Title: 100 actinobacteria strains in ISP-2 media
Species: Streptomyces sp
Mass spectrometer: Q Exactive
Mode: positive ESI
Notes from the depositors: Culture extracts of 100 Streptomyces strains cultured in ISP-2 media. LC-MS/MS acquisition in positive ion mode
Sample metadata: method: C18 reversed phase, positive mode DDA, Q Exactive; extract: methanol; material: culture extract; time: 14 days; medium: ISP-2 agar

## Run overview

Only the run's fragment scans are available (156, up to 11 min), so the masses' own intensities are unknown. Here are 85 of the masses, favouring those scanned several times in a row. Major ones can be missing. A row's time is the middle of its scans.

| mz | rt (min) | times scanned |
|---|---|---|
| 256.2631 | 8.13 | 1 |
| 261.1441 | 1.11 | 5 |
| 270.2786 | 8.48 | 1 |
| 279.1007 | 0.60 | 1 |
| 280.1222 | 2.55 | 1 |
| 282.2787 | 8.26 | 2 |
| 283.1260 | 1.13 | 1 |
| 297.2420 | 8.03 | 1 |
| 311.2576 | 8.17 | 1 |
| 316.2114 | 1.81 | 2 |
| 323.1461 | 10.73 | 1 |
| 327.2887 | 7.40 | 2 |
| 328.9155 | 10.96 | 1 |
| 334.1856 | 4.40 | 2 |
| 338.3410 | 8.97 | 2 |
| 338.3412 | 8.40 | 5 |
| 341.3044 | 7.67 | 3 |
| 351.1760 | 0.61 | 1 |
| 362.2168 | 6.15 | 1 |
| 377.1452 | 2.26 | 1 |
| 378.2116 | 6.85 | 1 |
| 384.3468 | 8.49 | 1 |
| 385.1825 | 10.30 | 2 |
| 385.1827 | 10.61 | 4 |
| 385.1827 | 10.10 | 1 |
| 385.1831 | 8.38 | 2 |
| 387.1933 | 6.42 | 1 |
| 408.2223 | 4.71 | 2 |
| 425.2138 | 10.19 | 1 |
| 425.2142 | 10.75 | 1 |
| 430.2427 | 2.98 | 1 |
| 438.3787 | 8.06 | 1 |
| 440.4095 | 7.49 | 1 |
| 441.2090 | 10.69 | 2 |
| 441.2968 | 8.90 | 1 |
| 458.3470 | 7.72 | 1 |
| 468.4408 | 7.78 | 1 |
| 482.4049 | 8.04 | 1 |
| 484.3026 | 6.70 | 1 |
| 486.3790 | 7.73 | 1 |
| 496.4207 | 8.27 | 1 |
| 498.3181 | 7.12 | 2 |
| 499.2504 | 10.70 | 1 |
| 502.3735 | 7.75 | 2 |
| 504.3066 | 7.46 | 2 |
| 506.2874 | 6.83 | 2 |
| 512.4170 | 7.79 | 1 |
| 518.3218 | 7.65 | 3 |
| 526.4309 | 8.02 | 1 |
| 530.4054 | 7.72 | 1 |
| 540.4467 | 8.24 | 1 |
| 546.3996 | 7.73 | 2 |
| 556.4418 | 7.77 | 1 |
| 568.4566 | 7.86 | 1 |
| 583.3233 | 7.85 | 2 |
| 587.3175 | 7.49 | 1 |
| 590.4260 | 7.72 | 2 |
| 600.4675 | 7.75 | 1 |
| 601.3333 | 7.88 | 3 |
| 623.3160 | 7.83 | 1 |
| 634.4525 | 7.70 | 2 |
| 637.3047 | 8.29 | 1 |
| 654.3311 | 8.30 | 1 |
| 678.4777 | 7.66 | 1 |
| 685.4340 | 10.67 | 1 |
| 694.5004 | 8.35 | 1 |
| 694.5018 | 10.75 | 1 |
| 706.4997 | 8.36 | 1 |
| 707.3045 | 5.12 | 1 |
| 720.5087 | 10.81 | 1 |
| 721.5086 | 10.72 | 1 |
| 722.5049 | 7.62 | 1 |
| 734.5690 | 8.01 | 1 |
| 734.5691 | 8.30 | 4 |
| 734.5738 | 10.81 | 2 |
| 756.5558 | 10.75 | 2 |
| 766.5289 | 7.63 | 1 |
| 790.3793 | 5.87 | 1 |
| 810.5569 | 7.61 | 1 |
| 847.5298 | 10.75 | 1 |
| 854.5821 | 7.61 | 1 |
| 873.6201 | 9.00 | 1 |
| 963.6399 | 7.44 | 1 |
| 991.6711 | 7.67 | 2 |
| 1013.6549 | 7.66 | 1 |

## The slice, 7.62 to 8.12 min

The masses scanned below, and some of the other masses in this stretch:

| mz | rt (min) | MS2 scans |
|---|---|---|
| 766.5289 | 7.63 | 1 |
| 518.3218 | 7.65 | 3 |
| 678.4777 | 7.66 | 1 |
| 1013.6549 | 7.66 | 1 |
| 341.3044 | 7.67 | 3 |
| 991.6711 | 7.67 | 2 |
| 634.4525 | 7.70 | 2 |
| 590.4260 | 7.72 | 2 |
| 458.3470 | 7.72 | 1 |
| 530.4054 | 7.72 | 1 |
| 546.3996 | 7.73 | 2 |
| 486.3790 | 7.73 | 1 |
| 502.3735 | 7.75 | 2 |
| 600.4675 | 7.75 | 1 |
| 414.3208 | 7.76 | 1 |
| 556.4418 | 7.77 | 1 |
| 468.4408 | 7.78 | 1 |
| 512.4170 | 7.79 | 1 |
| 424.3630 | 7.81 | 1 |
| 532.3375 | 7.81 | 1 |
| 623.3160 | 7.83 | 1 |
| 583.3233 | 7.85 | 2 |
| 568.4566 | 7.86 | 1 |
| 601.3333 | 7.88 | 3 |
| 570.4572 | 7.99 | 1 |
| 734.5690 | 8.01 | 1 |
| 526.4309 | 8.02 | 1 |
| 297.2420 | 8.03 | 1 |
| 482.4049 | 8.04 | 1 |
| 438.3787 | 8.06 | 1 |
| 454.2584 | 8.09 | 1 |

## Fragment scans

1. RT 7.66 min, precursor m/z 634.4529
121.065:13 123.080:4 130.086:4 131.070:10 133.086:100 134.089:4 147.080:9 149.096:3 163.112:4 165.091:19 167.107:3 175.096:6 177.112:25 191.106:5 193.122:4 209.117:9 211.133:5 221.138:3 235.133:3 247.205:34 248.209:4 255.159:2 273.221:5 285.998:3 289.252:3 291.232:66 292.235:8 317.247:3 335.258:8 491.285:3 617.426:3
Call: Tentatively Nonoxynol-9, CCCCCCCCCc1ccc(OCCOCCOCCOCCOCCOCCOCCOCCOCCO)cc1 (C33H60O10, [M+NH4]+). Confidence 0.52. Likely class: Phenol ethers.
Peak assignments: 121.065 C8H9O+ | 131.070 C6H11O3+ | 133.086 C6H13O3+ | 147.080 C10H11O+ | 163.112 C11H15O+ | 165.091 C10H13O2+ | 175.096 C8H15O4+ | 177.112 C8H17O4+ | 191.106 C12H15O2+ | 193.122 C12H17O2+ | 209.117 C12H17O3+ | 211.133 C12H19O3+ | 247.205 C17H27O+ | 273.221 C19H29O+ | 291.232 C19H31O2+ | 335.258 C21H35O3+
Structure candidates for C33H60O10 [M+NH4]+, most likely first: Nonoxynol-9, CCCCCCCCCc1ccc(OCCOCCOCCOCCOCCOCCOCCOCCOCCO)cc1, p=52% | CCC(C)CCC(CC)c1ccc(OCCOCCOCCOCCOCCOCCOCCOCCOCCO)cc1, p=7% | CCC(C)CC(C)(CC)c1ccc(OCCOCCOCCOCCOCCOCCOCCOCCOCCO)cc1, p=6% | CCCCCCC(C)(C)c1ccc(OCCOCCOCCOCCOCCOCCOCCOCCOCCO)cc1, p=5% | other, p=30%

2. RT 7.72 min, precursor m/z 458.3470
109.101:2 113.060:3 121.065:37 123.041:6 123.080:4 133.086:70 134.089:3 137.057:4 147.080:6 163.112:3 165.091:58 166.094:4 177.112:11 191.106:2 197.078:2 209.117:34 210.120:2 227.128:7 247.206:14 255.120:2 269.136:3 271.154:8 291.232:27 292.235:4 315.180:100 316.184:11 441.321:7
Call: Likely formula C25H44O6 ([M+NH4]+, ion C25H48NO6+). Confidence 0.98. Likely class: Benzene and substituted derivatives.
Peak assignments: 121.065 C8H9O+ | 147.080 C10H11O+ | 165.091 C10H13O2+ | 209.117 C12H17O3+ | 227.128 C12H19O4+ | 247.206 C17H27O+ | 271.154 C14H23O5+ | 315.180 C16H27O6+ | 441.321 C25H45O6+ (loss of NH3)
Structure candidates for C25H44O6 [M+NH4]+, most likely first: CCCCCCC(C)(C)c1ccc(OCCOCCOCCOCCOCCO)cc1, p=43% | CCCCCCCCCc1ccc(OCCOCCOCCOCCOCCO)cc1, p=11% | CCCCCC(C)(CC)c1ccc(OCCOCCOCCOCCOCCO)cc1, p=4% | CCC(C)CCC(CC)c1ccc(OCCOCCOCCOCCOCCO)cc1, p=4% | other, p=38%

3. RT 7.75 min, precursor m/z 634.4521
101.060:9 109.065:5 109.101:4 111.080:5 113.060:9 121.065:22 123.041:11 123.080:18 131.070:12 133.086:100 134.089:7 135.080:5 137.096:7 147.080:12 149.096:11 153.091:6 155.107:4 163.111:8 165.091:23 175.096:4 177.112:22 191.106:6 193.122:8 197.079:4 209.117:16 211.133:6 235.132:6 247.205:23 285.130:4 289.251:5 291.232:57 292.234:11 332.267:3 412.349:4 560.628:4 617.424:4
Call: Tentatively Nonoxynol-9, CCCCCCCCCc1ccc(OCCOCCOCCOCCOCCOCCOCCOCCOCCO)cc1 (C33H60O10, [M+NH4]+). Confidence 0.63. Likely class: Phenol ethers.
Peak assignments: 101.060 C5H9O2+ | 109.065 C7H9O+ | 109.101 C8H13+ | 111.080 C7H11O+ | 113.060 C6H9O2+ | 121.065 C8H9O+ | 123.080 C8H11O+ | 131.070 C6H11O3+ | 133.086 C6H13O3+ | 135.080 C9H11O+ | 137.096 C9H13O+ | 147.080 C10H11O+ | 149.096 C10H13O+ | 153.091 C9H13O2+ | 155.107 C9H15O2+ | 163.111 C11H15O+ | 165.091 C10H13O2+ | 177.112 C8H17O4+ | 191.106 C12H15O2+ | 193.122 C12H17O2+ | 209.117 C12H17O3+ | 211.133 C12H19O3+ | 235.132 C14H19O3+ | 247.205 C17H27O+ | 289.251 C20H33O+ | 291.232 C19H31O2+
Structure candidates for C33H60O10 [M+NH4]+, most likely first: Nonoxynol-9, CCCCCCCCCc1ccc(OCCOCCOCCOCCOCCOCCOCCOCCOCCO)cc1, p=63% | CCC(C)CC(C)(CC)c1ccc(OCCOCCOCCOCCOCCOCCOCCOCCOCCO)cc1, p=6% | CCC(C)CCC(CC)c1ccc(OCCOCCOCCOCCOCCOCCOCCOCCOCCO)cc1, p=5% | CCCCCCC(C)(C)c1ccc(OCCOCCOCCOCCOCCOCCOCCOCCOCCO)cc1, p=4% | other, p=22%

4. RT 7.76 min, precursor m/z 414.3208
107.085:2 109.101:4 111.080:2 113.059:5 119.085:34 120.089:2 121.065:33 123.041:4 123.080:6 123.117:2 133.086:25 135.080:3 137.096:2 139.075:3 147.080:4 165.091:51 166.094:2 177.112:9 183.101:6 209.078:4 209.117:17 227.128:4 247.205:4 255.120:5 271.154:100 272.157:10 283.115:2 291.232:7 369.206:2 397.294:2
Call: Likely formula C23H40O5 ([M+NH4]+, ion C23H44NO5+). Confidence 0.94.
Peak assignments: 109.101 C8H13+ | 113.059 C6H9O2+ | 119.085 C9H11+ | 121.065 C8H9O+ | 123.080 C8H11O+ | 165.091 C10H13O2+ | 183.101 C10H15O3+ | 209.117 C12H17O3+ | 271.154 C14H23O5+
Structure candidates for C23H40O5 [M+NH4]+, most likely first: CCCCCCC(C)(C)c1ccc(OCCOCCOCCOCCO)cc1, p=8% | nonoxynol 4, CCCCCCCCCc1ccc(OCCOCCOCCOCCO)cc1, p=6% | other, p=86%

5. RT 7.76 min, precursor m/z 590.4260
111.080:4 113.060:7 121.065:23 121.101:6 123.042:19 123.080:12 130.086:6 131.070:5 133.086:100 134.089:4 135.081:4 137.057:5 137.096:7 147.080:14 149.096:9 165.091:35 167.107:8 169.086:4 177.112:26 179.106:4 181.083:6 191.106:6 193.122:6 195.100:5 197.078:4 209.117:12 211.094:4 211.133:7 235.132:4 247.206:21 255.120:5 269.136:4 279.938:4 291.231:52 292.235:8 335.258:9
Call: Tentatively CCCCCCCCCc1ccc(OCCOCCOCCOCCOCCOCCOCCOCCO)cc1 or a related isomer (C31H56O9, [M+NH4]+). Confidence 0.52.
Peak assignments: 113.060 C6H9O2+ | 121.065 C8H9O+ | 121.101 C9H13+ | 123.080 C8H11O+ | 131.070 C6H11O3+ | 137.096 C9H13O+ | 147.080 C10H11O+ | 149.096 C10H13O+ | 165.091 C10H13O2+ | 167.107 C10H15O2+ | 169.086 C9H13O3+ | 191.106 C12H15O2+ | 193.122 C12H17O2+ | 209.117 C12H17O3+ | 211.133 C12H19O3+ | 235.132 C14H19O3+ | 247.206 C17H27O+ | 291.231 C19H31O2+
Structure candidates for C31H56O9 [M+NH4]+, most likely first: CCCCCCCCCc1ccc(OCCOCCOCCOCCOCCOCCOCCOCCO)cc1, p=32% | CCCCCCC(C)(C)c1ccc(OCCOCCOCCOCCOCCOCCOCCOCCO)cc1, p=6% | CCC(C)CCC(CC)c1ccc(OCCOCCOCCOCCOCCOCCOCCOCCO)cc1, p=4% | CCCCC(CCCC)c1ccc(OCCOCCOCCOCCOCCOCCOCCOCCO)cc1, p=4% | CCCCCC(C)(CC)c1ccc(OCCOCCOCCOCCOCCOCCOCCOCCO)cc1, p=3% | other, p=51%

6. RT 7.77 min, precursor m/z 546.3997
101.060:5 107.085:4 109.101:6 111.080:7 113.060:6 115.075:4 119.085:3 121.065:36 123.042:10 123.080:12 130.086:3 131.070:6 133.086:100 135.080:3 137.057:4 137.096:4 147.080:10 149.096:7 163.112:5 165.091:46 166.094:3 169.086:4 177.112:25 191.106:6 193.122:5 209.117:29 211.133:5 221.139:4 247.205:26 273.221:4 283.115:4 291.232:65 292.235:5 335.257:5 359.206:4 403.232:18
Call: Tentatively CCCCCCCCCc1ccc(OCCOCCOCCOCCOCCOCCOCCO)cc1 or a related isomer (C29H52O8, [M+NH4]+). Confidence 0.51.
Peak assignments: 101.060 C5H9O2+ | 109.101 C8H13+ | 111.080 C7H11O+ | 113.060 C6H9O2+ | 115.075 C6H11O2+ | 121.065 C8H9O+ | 123.080 C8H11O+ | 131.070 C6H11O3+ | 137.096 C9H13O+ | 147.080 C10H11O+ | 149.096 C10H13O+ | 163.112 C11H15O+ | 165.091 C10H13O2+ | 191.106 C12H15O2+ | 193.122 C12H17O2+ | 209.117 C12H17O3+ | 211.133 C12H19O3+ | 247.205 C17H27O+ | 291.232 C19H31O2+ | 359.206 C18H31O7+ | 403.232 C20H35O8+
Structure candidates for C29H52O8 [M+NH4]+, most likely first: CCCCCCCCCc1ccc(OCCOCCOCCOCCOCCOCCOCCO)cc1, p=21% | CCCCCCC(C)(C)c1ccc(OCCOCCOCCOCCOCCOCCOCCO)cc1, p=17% | other, p=62%

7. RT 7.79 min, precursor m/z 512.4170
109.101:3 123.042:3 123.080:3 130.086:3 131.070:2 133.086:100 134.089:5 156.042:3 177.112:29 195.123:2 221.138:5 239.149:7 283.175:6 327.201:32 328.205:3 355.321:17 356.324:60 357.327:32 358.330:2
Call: Likely formula C26H54O8 ([M+NH4]+, ion C26H58NO8+). Confidence 0.91.
Peak assignments: 133.086 C6H13O3+ | 177.112 C8H17O4+ | 221.138 C10H21O5+ | 239.149 C10H23O6+ | 283.175 C12H27O7+ | 327.201 C14H31O8+
Structure candidates for C26H54O8 [M+NH4]+, most likely first: Dodecylheptaglycol, CCCCCCCCCCCCOCCOCCOCCOCCOCCOCCOCCO, p=38% | CCCCCCCCCCC(C)OCCOCCOCCOCCOCCOCCOCCO (in silico), p=4% | CCCCCCCC(CCCC)OCCOCCOCCOCCOCCOCCOCCO, p=4% | other, p=54%

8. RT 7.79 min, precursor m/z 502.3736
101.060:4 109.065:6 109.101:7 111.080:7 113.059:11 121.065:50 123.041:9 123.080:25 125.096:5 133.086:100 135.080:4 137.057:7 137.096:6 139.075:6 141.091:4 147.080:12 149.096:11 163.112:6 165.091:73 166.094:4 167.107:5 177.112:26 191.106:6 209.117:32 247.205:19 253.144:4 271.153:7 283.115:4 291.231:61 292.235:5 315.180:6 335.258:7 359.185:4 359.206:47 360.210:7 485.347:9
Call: Tentatively CCCCCCCCCc1ccc(OCCOCCOCCOCCOCCOCCO)cc1 or a related isomer (C27H48O7, [M+NH4]+). Confidence 0.51. Likely class: Benzene and substituted derivatives.
Peak assignments: 101.060 C5H9O2+ | 109.065 C7H9O+ | 109.101 C8H13+ | 111.080 C7H11O+ | 113.059 C6H9O2+ | 121.065 C8H9O+ | 123.080 C8H11O+ | 125.096 C8H13O+ | 135.080 C9H11O+ | 137.096 C9H13O+ | 139.075 C8H11O2+ | 141.091 C8H13O2+ | 147.080 C10H11O+ | 149.096 C10H13O+ | 163.112 C11H15O+ | 165.091 C10H13O2+ | 167.107 C10H15O2+ | 191.106 C12H15O2+ | 209.117 C12H17O3+ | 247.205 C17H27O+ | 253.144 C14H21O4+ | 271.153 C14H23O5+ | 315.180 C16H27O6+ | 359.206 C18H31O7+ | 485.347 C27H49O7+ (loss of NH3)
Structure candidates for C27H48O7 [M+NH4]+, most likely first: CCCCCCCCCc1ccc(OCCOCCOCCOCCOCCOCCO)cc1, p=37% | CCCCCCC(C)(C)c1ccc(OCCOCCOCCOCCOCCOCCO)cc1, p=29% | CCC(C)CCC(CC)c1ccc(OCCOCCOCCOCCOCCOCCO)cc1, p=4% | other, p=30%

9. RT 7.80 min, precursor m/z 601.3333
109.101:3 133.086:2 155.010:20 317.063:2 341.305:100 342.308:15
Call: Likely the lipid LPI 18:0 (C27H53O12P, [M+H]+). Confidence 0.77.
Peak assignments: 155.010 C3H8O5P+ | 341.305 C21H41O3+

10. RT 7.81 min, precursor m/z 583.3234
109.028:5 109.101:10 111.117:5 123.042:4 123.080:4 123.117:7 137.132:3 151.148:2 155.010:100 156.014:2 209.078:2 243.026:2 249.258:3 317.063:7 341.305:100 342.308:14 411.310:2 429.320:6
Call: Likely the lipid LPI 18:0 (C27H53O12P, [M+H-H2O]+). Confidence 0.83.
Peak assignments: 109.028 C6H5O2+ | 109.101 C8H13+ | 111.117 C8H15+ | 123.117 C9H15+ | 155.010 C3H8O5P+ | 317.063 C9H18O10P+ | 341.305 C21H41O3+ | 429.320 C24H45O6+

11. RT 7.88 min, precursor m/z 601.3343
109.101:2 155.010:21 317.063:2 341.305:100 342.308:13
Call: Likely the lipid LPI 18:0 (C27H53O12P, [M+H]+). Confidence 0.77.
Peak assignments: 155.010 C3H8O5P+ | 341.305 C21H41O3+

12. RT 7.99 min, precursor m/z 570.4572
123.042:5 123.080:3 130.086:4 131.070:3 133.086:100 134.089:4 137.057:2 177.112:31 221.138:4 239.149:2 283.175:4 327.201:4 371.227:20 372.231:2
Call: Likely formula C29H60O9 ([M+NH4]+, ion C29H64NO9+). Confidence 0.92. Likely class: Organooxygen compounds.
Peak assignments: 133.086 C6H13O3+ | 177.112 C8H17O4+ | 283.175 C12H27O7+ | 327.201 C14H31O8+ | 371.227 C16H35O9+
Structure candidates for C29H60O9 [M+NH4]+, most likely first: CCCCCCCCCCCC(C)OCCOCCOCCOCCOCCOCCOCCOCCO, p=27% | CCCCCCCCCCCCCOCCOCCOCCOCCOCCOCCOCCOCCO, p=18% | other, p=55%

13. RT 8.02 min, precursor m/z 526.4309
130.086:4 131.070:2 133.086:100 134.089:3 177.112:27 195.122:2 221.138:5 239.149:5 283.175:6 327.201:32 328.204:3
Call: Likely formula C27H56O8 ([M+NH4]+, ion C27H60NO8+). Confidence 0.98.
Peak assignments: 239.149 C10H23O6+ | 283.175 C12H27O7+ | 327.201 C14H31O8+
Structure candidates for C27H56O8 [M+NH4]+, most likely first: CCCCCCCCCCCCCOCCOCCOCCOCCOCCOCCOCCO, p=17% | CCCCCCCCCCCC(C)OCCOCCOCCOCCOCCOCCOCCO (in silico), p=9% | other, p=74%

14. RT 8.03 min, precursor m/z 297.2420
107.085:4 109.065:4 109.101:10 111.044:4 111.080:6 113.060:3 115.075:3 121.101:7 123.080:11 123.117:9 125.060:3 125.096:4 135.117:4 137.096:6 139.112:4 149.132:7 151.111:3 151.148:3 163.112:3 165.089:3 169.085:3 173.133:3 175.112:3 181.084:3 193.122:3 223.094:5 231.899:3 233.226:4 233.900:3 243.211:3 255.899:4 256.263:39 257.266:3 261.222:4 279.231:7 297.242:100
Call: Ion formula C18H33O3+; adduct and structure open. Possibly formed in the source. Confidence 1.00.
Peak assignments: 107.085 C8H11+ | 109.065 C7H9O+ | 109.101 C8H13+ | 111.044 C6H7O2+ | 111.080 C7H11O+ | 113.060 C6H9O2+ | 115.075 C6H11O2+ | 121.101 C9H13+ | 123.080 C8H11O+ | 123.117 C9H15+ | 125.060 C7H9O2+ | 125.096 C8H13O+ | 135.117 C10H15+ | 137.096 C9H13O+ | 139.112 C9H15O+ | 149.132 C11H17+ | 151.111 C10H15O+ | 151.148 C11H19+ | 163.112 C11H15O+ | 169.085 C9H13O3+ | 233.226 C17H29+ (loss of CH2O2 + H2O) | 243.211 C18H27+ (loss of 3 H2O) | 261.222 C18H29O+ (loss of 2 H2O) | 279.231 C18H31O2+ (loss of H2O) | 297.242 precursor

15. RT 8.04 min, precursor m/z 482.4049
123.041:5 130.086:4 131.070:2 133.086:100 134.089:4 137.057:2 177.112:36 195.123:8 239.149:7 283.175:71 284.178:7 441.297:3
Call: Likely formula C25H52O7 ([M+NH4]+, ion C25H56NO7+). Confidence 0.90. Likely class: Organooxygen compounds.
Peak assignments: 195.123 C8H19O5+ | 239.149 C10H23O6+ | 283.175 C12H27O7+
Structure candidates for C25H52O7 [M+NH4]+, most likely first: CCCCCCCCCCCCCOCCOCCOCCOCCOCCOCCO, p=24% | CCCCCCCCCCCC(C)OCCOCCOCCOCCOCCOCCO (in silico), p=8% | other, p=68%

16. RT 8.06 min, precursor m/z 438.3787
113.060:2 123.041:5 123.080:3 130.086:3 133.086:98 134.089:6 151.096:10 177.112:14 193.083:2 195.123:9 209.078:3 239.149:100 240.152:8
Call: Likely formula C23H48O6 ([M+NH4]+, ion C23H52NO6+). Confidence 0.92. Likely class: Organooxygen compounds.
Peak assignments: 151.096 C6H15O4+ | 195.123 C8H19O5+ | 239.149 C10H23O6+
Structure candidates for C23H48O6 [M+NH4]+, most likely first: 2-[2-[2-[2-(2-tridecoxyethoxy)ethoxy]ethoxy]ethoxy]ethanol, CCCCCCCCCCCCCOCCOCCOCCOCCOCCO, p=13% | CCCCCCCCCCCC(C)OCCOCCOCCOCCOCCO (in silico), p=12% | other, p=75%

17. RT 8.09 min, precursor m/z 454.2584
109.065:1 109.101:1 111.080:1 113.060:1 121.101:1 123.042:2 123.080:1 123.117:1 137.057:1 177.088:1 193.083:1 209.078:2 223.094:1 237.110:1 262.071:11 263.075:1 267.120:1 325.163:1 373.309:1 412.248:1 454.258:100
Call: Precursor loses C2H2O to 412.248. Low-mass fragments fit 123.117 C9H15+, 121.101 C9H13+, 113.060 C6H9O2+, 109.101 C8H13+.

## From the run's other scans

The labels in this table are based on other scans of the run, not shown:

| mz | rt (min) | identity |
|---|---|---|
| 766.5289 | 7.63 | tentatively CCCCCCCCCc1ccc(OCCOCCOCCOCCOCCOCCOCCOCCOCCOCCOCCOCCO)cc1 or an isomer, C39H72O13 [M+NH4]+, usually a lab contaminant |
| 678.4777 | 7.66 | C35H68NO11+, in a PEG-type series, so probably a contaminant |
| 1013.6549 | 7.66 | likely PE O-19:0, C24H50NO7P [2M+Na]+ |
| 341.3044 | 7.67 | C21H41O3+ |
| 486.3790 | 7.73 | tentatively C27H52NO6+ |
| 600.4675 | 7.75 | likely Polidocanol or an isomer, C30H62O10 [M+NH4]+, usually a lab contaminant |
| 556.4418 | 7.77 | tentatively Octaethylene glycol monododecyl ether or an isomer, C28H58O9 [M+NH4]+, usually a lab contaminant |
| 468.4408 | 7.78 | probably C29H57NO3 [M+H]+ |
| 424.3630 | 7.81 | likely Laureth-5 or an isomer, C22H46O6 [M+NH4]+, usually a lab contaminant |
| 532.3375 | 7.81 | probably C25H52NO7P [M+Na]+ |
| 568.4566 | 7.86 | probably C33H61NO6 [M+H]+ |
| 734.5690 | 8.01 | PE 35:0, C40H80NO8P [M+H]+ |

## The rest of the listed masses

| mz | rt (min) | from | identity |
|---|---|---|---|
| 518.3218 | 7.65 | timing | probably [M+Na]+ of the molecule that gives 1013.6549 (likely PE O-19:0) |
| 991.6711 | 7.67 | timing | probably [2M+H]+ of the molecule that gives 1013.6549 (likely PE O-19:0) |
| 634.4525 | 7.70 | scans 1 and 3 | tentatively Nonoxynol-9, C33H60O10 [M+NH4]+, usually a lab contaminant |
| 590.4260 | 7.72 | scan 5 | tentatively CCCCCCCCCc1ccc(OCCOCCOCCOCCOCCOCCOCCOCCO)cc1 or an isomer, C31H56O9 [M+NH4]+, usually a lab contaminant |
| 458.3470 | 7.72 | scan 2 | probably C25H44O6 [M+NH4]+, in a PEG-type series, so probably a contaminant |
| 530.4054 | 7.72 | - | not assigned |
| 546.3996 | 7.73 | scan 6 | tentatively CCCCCCCCCc1ccc(OCCOCCOCCOCCOCCOCCOCCO)cc1 or an isomer, C29H52O8 [M+NH4]+, usually a lab contaminant |
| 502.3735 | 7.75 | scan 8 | tentatively CCCCCCCCCc1ccc(OCCOCCOCCOCCOCCOCCO)cc1 or an isomer, C27H48O7 [M+NH4]+, usually a lab contaminant |
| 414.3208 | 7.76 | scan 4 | probably C23H40O5 [M+NH4]+, in a PEG-type series, so probably a contaminant |
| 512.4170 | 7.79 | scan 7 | probably C26H54O8 [M+NH4]+ |
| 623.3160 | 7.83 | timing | probably [M+Na]+ of the molecule that gives 601.3333 (likely LPI 18:0) |
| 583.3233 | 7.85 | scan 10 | likely LPI 18:0, C27H53O12P [M+H-H2O]+ |
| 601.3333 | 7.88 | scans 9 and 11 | likely LPI 18:0, C27H53O12P [M+H]+ |
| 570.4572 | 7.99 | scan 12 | probably C29H60O9 [M+NH4]+ |
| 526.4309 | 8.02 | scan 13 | probably C27H56O8 [M+NH4]+ |
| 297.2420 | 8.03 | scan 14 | C18H33O3+ |
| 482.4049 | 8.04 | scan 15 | probably C25H52O7 [M+NH4]+ |
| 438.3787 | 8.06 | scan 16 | probably C23H48O6 [M+NH4]+ |
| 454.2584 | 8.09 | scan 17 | not assigned |

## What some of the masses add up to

- At 7.66 min, 3 masses probably come from one molecule, likely PE O-19:0 (C24H50NO7P): 1013.6549 [2M+Na]+, 518.3218 [M+Na]+ and 991.6711 [2M+H]+.
- At 7.88 min, 2 masses probably come from one molecule, likely LPI 18:0 (C27H53O12P): 601.3333 [M+H]+ and 623.3160 [M+Na]+.